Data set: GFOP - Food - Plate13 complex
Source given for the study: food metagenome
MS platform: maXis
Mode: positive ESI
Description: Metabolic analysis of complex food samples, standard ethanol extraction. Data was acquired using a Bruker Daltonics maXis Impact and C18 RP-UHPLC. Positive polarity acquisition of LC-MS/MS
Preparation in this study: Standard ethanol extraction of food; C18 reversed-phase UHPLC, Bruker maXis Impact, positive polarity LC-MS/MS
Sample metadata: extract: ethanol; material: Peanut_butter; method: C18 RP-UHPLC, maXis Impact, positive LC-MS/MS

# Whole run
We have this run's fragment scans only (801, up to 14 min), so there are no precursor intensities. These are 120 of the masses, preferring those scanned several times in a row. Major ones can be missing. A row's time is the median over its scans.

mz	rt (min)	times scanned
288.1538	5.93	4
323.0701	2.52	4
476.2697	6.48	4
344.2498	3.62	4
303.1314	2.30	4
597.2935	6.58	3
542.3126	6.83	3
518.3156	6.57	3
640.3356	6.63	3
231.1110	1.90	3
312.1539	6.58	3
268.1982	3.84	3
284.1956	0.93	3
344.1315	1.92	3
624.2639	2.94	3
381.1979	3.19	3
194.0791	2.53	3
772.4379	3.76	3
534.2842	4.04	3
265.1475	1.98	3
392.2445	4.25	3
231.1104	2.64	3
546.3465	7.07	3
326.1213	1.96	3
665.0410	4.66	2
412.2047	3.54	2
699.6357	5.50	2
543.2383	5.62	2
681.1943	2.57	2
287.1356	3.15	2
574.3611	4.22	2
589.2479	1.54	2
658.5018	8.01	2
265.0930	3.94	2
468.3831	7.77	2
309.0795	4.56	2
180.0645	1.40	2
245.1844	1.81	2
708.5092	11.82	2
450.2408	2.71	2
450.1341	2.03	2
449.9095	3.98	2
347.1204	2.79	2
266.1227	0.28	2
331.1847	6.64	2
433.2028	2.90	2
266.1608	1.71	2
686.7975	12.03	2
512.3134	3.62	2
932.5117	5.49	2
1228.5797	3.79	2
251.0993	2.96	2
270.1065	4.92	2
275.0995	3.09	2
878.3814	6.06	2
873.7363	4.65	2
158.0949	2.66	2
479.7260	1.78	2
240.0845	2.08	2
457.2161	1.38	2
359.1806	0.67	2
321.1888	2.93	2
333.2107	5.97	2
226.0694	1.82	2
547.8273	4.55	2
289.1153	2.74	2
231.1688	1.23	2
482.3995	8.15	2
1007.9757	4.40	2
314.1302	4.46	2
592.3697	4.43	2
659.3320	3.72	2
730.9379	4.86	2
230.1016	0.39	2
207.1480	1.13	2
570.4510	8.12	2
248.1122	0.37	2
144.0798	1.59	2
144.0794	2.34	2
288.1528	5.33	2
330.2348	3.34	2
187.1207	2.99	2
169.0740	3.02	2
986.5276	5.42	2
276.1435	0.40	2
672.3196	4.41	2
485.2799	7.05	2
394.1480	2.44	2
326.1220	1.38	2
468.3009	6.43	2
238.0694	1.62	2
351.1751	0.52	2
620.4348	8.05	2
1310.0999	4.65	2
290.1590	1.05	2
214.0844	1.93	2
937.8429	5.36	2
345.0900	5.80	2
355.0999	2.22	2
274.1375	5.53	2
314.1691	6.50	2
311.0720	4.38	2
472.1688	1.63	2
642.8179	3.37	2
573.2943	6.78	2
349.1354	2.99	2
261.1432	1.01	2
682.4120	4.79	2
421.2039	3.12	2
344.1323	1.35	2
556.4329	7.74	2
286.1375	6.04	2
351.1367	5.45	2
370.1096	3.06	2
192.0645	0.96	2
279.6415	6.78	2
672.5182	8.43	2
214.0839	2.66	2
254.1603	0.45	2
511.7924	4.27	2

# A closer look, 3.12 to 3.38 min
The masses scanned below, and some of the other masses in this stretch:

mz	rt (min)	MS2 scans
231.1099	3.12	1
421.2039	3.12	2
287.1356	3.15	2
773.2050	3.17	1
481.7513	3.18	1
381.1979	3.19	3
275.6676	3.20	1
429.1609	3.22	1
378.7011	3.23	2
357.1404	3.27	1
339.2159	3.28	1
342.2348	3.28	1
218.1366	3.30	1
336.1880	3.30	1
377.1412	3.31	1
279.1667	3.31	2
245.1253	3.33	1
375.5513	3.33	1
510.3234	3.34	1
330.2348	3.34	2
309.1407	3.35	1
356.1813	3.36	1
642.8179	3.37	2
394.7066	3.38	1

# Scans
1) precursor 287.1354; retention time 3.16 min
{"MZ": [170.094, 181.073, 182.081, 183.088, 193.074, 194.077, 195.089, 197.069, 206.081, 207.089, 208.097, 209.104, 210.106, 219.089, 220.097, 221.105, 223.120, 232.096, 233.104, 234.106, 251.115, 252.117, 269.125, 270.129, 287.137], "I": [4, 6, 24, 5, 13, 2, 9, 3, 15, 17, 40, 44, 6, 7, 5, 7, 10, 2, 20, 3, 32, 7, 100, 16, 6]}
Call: Likely formula C16H18N2O3 ([M+H]+, ion C16H19N2O3+). Class: Harmala alkaloids.
Structure candidates for C16H18N2O3 [M+H]+, most likely first:
  7% 5-(9H-pyrido[3,4-b]indol-1-yl)pentane-1,2,5-triol, OCC(O)CCC(O)c1nccc2c1[nH]c1ccccc12 (in silico)
  5% CC(C(O)CO)C(O)c1nccc2c1[nH]c1ccccc12 (in silico)
  3% OCC(O)C(O)CCc1nccc2c1[nH]c1ccccc12 (in silico)
  85% other
Assigned peaks:
  287.137 C16H19N2O3+ precursor
  269.125 C16H17N2O2+ loss of H2O
  251.115 C16H15N2O+ loss of 2 H2O
  233.104 C16H13N2+ loss of 3 H2O
  223.120 C15H15N2+ loss of CH2O2 + H2O
  221.105 C15H13N2+
  220.097 C12H14NO3+ loss of C4H5N
  219.089 C15H11N2+
  209.104 C14H13N2+ loss of C2H6O3
  208.097 C11H14NO3+ loss of C5H5N
  207.089 C14H11N2+
  206.081 C11H12NO3+ loss of C5H7N
  195.089 C13H11N2+ loss of C3H8O3
  193.074 C13H9N2+
  182.081 C9H12NO3+
  181.073 C12H9N2+

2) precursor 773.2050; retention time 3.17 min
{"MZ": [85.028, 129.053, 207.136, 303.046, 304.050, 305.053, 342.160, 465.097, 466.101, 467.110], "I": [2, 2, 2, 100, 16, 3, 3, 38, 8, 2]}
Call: [M+H]+ of C33H40O21; a weak lead is CC1OC(OCC2OC(Oc3cc(O)c4c(=O)c(OC5OC(CO)C(O)C(O)C5O)c(-c5ccc(O)c(O)c5)oc4c3)C(O)C(O)C2O)C(O)C(O)C1O or something close to it. Class: Flavonoids.
Assigned peaks:
  465.097 C21H21O12+
  303.046 C15H11O7+

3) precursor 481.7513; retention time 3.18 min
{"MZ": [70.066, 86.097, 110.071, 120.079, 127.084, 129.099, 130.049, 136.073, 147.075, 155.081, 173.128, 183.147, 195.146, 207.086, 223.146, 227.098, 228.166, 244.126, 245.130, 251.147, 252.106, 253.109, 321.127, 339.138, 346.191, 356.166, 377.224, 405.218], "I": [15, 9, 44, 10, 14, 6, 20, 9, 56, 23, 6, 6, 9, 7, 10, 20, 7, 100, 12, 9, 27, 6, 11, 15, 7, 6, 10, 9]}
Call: Small ions: 86.097 C5H12N+, 70.066 C4H8N+. No formula scored well. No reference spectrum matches.

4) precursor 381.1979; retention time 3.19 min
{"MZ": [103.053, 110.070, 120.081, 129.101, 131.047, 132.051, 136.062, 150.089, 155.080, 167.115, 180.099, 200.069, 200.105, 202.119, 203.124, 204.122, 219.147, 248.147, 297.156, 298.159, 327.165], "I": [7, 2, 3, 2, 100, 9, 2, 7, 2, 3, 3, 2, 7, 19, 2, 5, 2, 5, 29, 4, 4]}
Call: Likely formula C19H28N2O6 ([M+H]+, ion C19H29N2O6+). A better scan would help confirm this.
Structure candidates for C19H28N2O6 [M+H]+, most likely first:
  15% O=C(C=Cc1ccccc1)NCCCCNCC(=O)C(O)C(O)C(O)CO (in silico)
  85% other
Assigned peaks:
  297.156 C18H21N2O2+
  248.147 C11H22NO5+
  200.105 C13H14NO+
  150.089 C9H12NO+
  131.047 C9H7O+
  103.053 C8H7+

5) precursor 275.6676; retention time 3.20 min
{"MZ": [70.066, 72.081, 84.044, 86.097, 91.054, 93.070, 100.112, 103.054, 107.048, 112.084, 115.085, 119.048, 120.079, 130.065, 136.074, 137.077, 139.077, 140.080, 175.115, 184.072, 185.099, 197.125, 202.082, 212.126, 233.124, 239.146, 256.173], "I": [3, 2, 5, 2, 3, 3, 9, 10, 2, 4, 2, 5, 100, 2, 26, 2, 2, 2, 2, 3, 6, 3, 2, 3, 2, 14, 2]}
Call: No formula scored well. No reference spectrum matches.

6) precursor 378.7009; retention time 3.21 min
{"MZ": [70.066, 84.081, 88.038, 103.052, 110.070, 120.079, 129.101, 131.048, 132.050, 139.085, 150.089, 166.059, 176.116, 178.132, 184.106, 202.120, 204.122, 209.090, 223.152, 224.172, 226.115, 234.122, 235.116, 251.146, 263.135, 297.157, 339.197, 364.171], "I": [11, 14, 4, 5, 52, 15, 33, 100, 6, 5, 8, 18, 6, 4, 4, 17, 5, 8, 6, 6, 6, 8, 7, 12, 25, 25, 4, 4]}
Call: Small ions: 84.081 C5H10N+, 70.066 C4H8N+. No formula scored well. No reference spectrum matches.

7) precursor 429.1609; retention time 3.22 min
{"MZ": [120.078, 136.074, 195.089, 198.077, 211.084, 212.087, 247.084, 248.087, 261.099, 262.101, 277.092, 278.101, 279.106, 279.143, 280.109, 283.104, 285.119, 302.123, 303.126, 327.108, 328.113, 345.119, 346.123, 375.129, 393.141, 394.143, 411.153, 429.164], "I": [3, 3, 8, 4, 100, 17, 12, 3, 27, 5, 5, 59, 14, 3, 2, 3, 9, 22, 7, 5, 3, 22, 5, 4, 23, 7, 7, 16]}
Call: Losses from the precursor: 2 H2O to 393.141. Ranked ion formulas (unconfirmed): C22H25N2O7+ 0.23. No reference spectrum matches.

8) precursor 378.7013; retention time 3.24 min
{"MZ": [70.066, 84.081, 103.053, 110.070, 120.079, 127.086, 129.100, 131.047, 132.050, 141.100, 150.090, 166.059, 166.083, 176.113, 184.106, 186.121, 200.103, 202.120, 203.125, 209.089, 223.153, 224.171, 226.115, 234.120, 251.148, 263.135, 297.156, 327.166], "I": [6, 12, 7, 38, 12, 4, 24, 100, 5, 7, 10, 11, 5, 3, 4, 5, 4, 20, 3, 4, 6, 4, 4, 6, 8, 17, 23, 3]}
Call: Small ions: 84.081 C5H10N+, 70.066 C4H8N+. No formula scored well. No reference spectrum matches.

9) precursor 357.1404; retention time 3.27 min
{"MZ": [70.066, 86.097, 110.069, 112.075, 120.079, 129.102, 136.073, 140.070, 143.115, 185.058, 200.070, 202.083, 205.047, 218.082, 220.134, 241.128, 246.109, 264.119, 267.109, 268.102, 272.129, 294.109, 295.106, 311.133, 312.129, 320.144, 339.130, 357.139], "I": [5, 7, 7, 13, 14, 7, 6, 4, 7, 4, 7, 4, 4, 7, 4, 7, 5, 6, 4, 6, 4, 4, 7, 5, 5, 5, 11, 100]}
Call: Ion formula probably C17H22N2NaO5+. This ion alone may not settle the call.
Assigned peaks:
  357.139 C17H22N2NaO5+ precursor
  339.130 C17H20N2NaO4+ loss of H2O
  320.144 C17H22NO5+ loss of NNa
  311.133 C16H20N2NaO3+ loss of CH2O2
  294.109 C16H17NNaO3+ loss of CH5NO2
  272.129 C16H18NO3+ loss of CH4NNaO2
  241.128 C13H18N2NaO+
  220.134 C13H18NO2+
  218.082 C12H12NO3+
  200.070 C12H10NO2+
  143.115 C7H15N2O+
  140.070 C7H10NO2+
  136.073 C6H11NNaO+
  129.102 C6H13N2O+
  112.075 C6H10NO+
  86.097 C5H12N+
  70.066 C4H8N+

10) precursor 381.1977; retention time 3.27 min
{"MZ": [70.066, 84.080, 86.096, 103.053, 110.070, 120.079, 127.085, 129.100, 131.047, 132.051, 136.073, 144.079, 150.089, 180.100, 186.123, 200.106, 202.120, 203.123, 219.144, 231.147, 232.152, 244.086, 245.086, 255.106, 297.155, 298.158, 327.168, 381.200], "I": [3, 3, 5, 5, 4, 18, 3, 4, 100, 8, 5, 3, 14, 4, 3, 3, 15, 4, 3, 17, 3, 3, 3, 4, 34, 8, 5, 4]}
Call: Likely formula C19H28N2O6 ([M+H]+, ion C19H29N2O6+).
Structure candidates for C19H28N2O6 [M+H]+, most likely first:
  19% O=C(C=Cc1ccccc1)NCCCCNCC(=O)C(O)C(O)C(O)CO (in silico)
  81% other
Assigned peaks:
  381.200 C19H29N2O6+ precursor
  327.168 C19H23N2O3+ loss of 3 H2O
  231.147 C14H19N2O+
  202.120 C13H16NO+
  180.100 C10H14NO2+
  150.089 C9H12NO+
  136.073 C8H10NO+
  131.047 C9H7O+
  120.079 C8H10N+
  103.053 C8H7+
  86.096 C5H12N+

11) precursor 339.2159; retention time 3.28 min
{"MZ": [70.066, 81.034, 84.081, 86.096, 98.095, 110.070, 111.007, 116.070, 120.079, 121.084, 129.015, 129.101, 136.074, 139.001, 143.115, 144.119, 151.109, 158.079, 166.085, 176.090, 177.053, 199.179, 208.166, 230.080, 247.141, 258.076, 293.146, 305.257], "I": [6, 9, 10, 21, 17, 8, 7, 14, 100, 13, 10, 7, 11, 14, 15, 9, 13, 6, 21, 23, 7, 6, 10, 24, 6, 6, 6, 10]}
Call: Small ions: 116.070 C5H10NO2+, 98.095 C6H12N+, 86.096 C5H12N+, 84.081 C5H10N+, 70.066 C4H8N+. Possible markers: 86.096 (leucine or isoleucine immonium). No formula scored well. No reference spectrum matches.

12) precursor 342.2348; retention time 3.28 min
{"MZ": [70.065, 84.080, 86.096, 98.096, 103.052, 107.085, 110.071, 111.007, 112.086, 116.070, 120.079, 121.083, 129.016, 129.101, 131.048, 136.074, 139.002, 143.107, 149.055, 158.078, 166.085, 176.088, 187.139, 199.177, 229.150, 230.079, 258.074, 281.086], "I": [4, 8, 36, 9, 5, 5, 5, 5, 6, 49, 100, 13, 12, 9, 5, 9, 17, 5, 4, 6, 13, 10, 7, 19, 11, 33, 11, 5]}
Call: Small ions: 116.070 C5H10NO2+, 98.096 C6H12N+, 86.096 C5H12N+, 84.080 C5H10N+. Possible markers: 86.096 (leucine or isoleucine immonium). No formula scored well. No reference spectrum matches.

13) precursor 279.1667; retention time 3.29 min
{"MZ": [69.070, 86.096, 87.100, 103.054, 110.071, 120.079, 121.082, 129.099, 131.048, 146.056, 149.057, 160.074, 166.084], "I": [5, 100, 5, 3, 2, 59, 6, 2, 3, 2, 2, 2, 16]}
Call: Likely H-Ile-Phe, CCC(C)C(N)C(=O)NC(Cc1ccccc1)C(=O)O or a close isomer (C15H22N2O3, [M+H]+).
Structure candidates for C15H22N2O3 [M+H]+, most likely first:
  35% H-Ile-Phe, CCC(C)C(N)C(=O)NC(Cc1ccccc1)C(=O)O
  22% H-Leu-Phe-OH, CC(C)CC(N)C(=O)NC(Cc1ccccc1)C(=O)O
  43% other
Assigned peaks:
  166.084 C9H12NO2+
  120.079 C8H10N+
  86.096 C5H12N+
  69.070 C5H9+

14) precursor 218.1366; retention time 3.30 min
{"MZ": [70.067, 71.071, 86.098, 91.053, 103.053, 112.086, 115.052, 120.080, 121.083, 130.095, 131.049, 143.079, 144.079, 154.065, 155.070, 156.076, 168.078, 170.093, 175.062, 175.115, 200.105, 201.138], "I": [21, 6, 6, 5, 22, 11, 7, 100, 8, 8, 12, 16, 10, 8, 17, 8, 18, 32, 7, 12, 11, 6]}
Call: Ranked ion formulas (unconfirmed): C10H20NO4+ 0.32. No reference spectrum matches.

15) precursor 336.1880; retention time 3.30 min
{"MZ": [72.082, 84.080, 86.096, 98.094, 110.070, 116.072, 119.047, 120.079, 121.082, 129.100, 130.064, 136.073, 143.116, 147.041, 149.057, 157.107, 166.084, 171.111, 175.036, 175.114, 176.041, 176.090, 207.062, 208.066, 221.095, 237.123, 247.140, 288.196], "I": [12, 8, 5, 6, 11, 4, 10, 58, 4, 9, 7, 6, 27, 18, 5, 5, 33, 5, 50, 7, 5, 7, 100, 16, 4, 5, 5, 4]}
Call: Likely formula C17H25N3O4 ([M+H]+, ion C17H26N3O4+).
Structure candidates for C17H25N3O4 [M+H]+, most likely first:
  15% COc1cc(C=CC(=O)N2CCN(CCN)CC2)cc(OC)c1O
  5% COc1cc(C=CC(=O)NCCCCN=C(C)N)cc(OC)c1O (in silico)
  80% other
Assigned peaks:
  247.140 C14H19N2O2+ loss of C3H7NO2
  237.123 C12H17N2O3+ loss of C5H9NO
  221.095 C16H13O+
  176.090 C7H14NO4+
  171.111 C8H15N2O2+
  166.084 C9H12NO2+
  147.041 C4H7N2O4+
  143.116 C7H15N2O+
  130.064 C9H8N+
  120.079 C8H10N+
  116.072 C5H10NO2+
  110.070 C5H8N3+
  86.096 C5H12N+
  84.080 C5H10N+
  72.082 C4H10N+

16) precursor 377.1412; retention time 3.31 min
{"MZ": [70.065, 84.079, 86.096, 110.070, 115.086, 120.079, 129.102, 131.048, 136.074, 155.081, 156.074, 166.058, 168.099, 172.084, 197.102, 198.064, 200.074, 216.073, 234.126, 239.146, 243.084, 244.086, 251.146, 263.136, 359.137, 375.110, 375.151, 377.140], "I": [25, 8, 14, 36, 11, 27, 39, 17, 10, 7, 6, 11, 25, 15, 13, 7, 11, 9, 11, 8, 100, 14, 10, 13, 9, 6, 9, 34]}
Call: [M+H]+ of C17H20N4O6; best candidate, uncertain: Riboflavin, Cc1cc2nc3c(=O)[nH]c(=O)nc-3n(CC(O)C(O)C(O)CO)c2cc1C.
Structure candidates for C17H20N4O6 [M+H]+, most likely first:
  66% Riboflavin, Cc1cc2nc3c(=O)[nH]c(=O)nc-3n(CC(O)C(O)C(O)CO)c2cc1C
  7% Cc1cc2nc3[nH]c(=O)n(CC(O)C(O)C(O)CO)c(=O)c3nc2cc1C
  5% Cc1cc2nc(-c3nnco3)c(=O)n(CC(O)C(O)C(O)CO)c2cc1C
  5% Cc1cccc2c1nc1c(=O)n(C)c(=O)nc-1n2CC(O)C(O)C(O)CO
  4% Cc1cc2nc3c(=O)[nH]c(=O)[nH]c3nc2cc1CCC(O)C(O)C(O)CO
  13% other
Assigned peaks:
  377.140 C17H21N4O6+ precursor
  359.137 C17H19N4O5+ loss of H2O
  198.064 C11H8N3O+
  168.099 C4H14N3O4+
  155.081 C7H11N2O2+
  131.048 C9H7O+
  129.102 C6H13N2O+
  120.079 C8H10N+
  115.086 C5H11N2O+
  110.070 C5H8N3+
  86.096 C5H12N+
  84.079 C5H10N+
  70.065 C4H8N+

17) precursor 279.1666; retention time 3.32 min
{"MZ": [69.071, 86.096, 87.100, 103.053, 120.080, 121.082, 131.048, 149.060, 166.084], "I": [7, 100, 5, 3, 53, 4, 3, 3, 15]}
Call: Likely H-Ile-Phe, CCC(C)C(N)C(=O)NC(Cc1ccccc1)C(=O)O or a close isomer (C15H22N2O3, [M+H]+).
Structure candidates for C15H22N2O3 [M+H]+, most likely first:
  35% H-Ile-Phe, CCC(C)C(N)C(=O)NC(Cc1ccccc1)C(=O)O
  22% H-Leu-Phe-OH, CC(C)CC(N)C(=O)NC(Cc1ccccc1)C(=O)O
  43% other
Assigned peaks:
  166.084 C9H12NO2+
  120.080 C8H10N+
  86.096 C5H12N+

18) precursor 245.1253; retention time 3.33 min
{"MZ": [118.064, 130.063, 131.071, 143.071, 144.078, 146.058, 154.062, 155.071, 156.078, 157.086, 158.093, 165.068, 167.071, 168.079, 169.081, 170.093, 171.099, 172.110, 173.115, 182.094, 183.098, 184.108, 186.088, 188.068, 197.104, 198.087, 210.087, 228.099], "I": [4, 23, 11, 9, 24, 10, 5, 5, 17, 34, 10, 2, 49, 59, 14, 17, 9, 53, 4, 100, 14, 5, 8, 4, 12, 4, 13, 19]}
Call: Likely formula C14H16N2O2 ([M+H]+, ion C14H17N2O2+).
Structure candidates for C14H16N2O2 [M+H]+, most likely first:
  36% CC1(C)NC(C(=O)O)Cc2c1[nH]c1ccccc21
  18% CCC1NC(C(=O)O)Cc2c1[nH]c1ccccc21
  46% other
Assigned peaks:
  228.099 C14H14NO2+ loss of NH3
  188.068 C11H10NO2+ loss of C3H7N
  186.088 C12H12NO+ loss of C2H5NO
  182.094 C13H12N+ loss of CH5NO2
  172.110 C12H14N+ loss of C2H3NO2
  168.079 C12H10N+ loss of C2H7NO2
  156.078 C11H10N+ loss of C3H7NO2
  146.058 C9H8NO+ loss of C5H9NO
  130.063 C9H8N+

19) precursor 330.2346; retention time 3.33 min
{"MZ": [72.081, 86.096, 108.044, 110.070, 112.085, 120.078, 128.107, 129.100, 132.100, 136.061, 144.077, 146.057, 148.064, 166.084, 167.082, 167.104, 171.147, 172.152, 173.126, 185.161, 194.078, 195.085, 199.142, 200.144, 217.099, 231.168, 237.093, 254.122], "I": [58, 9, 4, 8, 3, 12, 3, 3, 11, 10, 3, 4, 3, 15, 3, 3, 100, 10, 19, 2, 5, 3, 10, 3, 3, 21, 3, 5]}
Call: Ion formula probably C16H32N3O4+. The call may need more than this one scan.
Assigned peaks:
  231.168 C11H23N2O3+ loss of C5H9NO
  199.142 C10H19N2O2+
  173.126 C8H17N2O2+
  171.147 C9H19N2O+
  166.084 C9H12NO2+
  136.061 C4H10NO4+
  132.100 C6H14NO2+
  110.070 C5H8N3+
  86.096 C5H12N+
  72.081 C4H10N+

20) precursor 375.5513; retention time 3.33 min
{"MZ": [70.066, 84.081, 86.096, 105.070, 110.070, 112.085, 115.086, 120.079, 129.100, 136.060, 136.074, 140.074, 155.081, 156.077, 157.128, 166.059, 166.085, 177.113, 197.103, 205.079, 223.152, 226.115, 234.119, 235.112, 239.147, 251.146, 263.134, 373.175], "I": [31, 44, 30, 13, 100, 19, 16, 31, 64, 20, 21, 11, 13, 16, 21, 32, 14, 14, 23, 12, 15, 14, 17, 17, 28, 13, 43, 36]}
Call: Small ions: 115.086 C5H11N2O+, 86.096 C5H12N+, 84.081 C5H10N+, 70.066 C4H8N+. Possible markers: 86.096 (leucine or isoleucine immonium), 84.081 (lysine or pipecolate immonium), 70.066 (proline immonium). No formula scored well. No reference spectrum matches.

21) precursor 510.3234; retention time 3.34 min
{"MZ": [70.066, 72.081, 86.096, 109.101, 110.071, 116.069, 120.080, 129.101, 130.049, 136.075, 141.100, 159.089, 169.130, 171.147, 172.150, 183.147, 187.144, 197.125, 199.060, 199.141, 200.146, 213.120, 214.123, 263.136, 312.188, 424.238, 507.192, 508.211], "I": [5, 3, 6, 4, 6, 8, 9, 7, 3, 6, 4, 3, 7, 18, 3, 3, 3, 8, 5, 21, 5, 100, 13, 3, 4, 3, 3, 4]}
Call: Likely CC(C)C(N)C(=O)NC(C(=O)NC(C(=O)N1CCCC1C(=O)N1CCCC1C(=O)O)C(C)C)C(C)C or a close isomer (C25H43N5O6, [M+H]+). Class: Polypeptides.
Assigned peaks:
  197.125 C5H17N4O4+
  171.147 C9H19N2O+
  136.075 C8H10NO+
  129.101 C6H13N2O+
  120.080 C8H10N+
  110.071 C5H8N3+
  86.096 C5H12N+
  70.066 C4H8N+

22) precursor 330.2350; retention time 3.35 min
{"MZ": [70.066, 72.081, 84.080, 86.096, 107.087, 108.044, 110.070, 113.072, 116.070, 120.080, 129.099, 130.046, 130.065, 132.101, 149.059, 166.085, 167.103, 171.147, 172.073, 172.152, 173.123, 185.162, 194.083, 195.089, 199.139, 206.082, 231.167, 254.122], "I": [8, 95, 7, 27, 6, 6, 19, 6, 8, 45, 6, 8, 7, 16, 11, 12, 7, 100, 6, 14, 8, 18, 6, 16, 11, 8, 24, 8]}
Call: Ion formula probably C16H32N3O4+. The call may need more than this one scan.
Assigned peaks:
  231.167 C11H23N2O3+ loss of C5H9NO
  172.073 C11H10NO+
  171.147 C9H19N2O+
  167.103 C5H15N2O4+
  166.085 C9H12NO2+
  149.059 C9H9O2+
  132.101 C6H14NO2+
  130.065 C9H8N+
  120.080 C8H10N+
  116.070 C5H10NO2+
  113.072 C5H9N2O+
  110.070 C5H8N3+
  108.044 C6H6NO+
  86.096 C5H12N+
  84.080 C5H10N+
  72.081 C4H10N+
  70.066 C4H8N+

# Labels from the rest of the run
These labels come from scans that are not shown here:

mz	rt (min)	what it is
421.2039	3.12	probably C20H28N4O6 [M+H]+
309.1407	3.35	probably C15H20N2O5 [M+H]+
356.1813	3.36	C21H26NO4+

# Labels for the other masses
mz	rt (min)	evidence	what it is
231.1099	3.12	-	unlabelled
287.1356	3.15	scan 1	probably C16H18N2O3 [M+H]+
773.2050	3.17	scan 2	tentatively CC1OC(OCC2OC(Oc3cc(O)c4c(=O)c(OC5OC(CO)C(O)C(O)C5O)c(-c5ccc(O)c(O)c5)oc4c3)C(O)C(O)C2O)C(O)C(O)C1O or an isomer, C33H40O21 [M+H]+
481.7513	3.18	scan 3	unlabelled
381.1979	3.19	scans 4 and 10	probably C19H28N2O6 [M+H]+
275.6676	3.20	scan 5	unlabelled
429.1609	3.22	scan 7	unlabelled
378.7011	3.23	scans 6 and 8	unlabelled
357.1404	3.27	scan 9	tentatively C17H22N2NaO5+
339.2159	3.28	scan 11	unlabelled
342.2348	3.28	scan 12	unlabelled
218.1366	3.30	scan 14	unlabelled
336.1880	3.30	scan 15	probably C17H25N3O4 [M+H]+
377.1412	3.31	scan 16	tentatively Riboflavin, C17H20N4O6 [M+H]+
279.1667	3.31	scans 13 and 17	likely H-Ile-Phe or an isomer, C15H22N2O3 [M+H]+
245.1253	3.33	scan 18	probably C14H16N2O2 [M+H]+
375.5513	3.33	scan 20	unlabelled
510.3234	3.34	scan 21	likely CC(C)C(N)C(=O)NC(C(=O)NC(C(=O)N1CCCC1C(=O)N1CCCC1C(=O)O)C(C)C)C(C)C or an isomer, C25H43N5O6 [M+H]+
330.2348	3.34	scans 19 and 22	tentatively C16H32N3O4+
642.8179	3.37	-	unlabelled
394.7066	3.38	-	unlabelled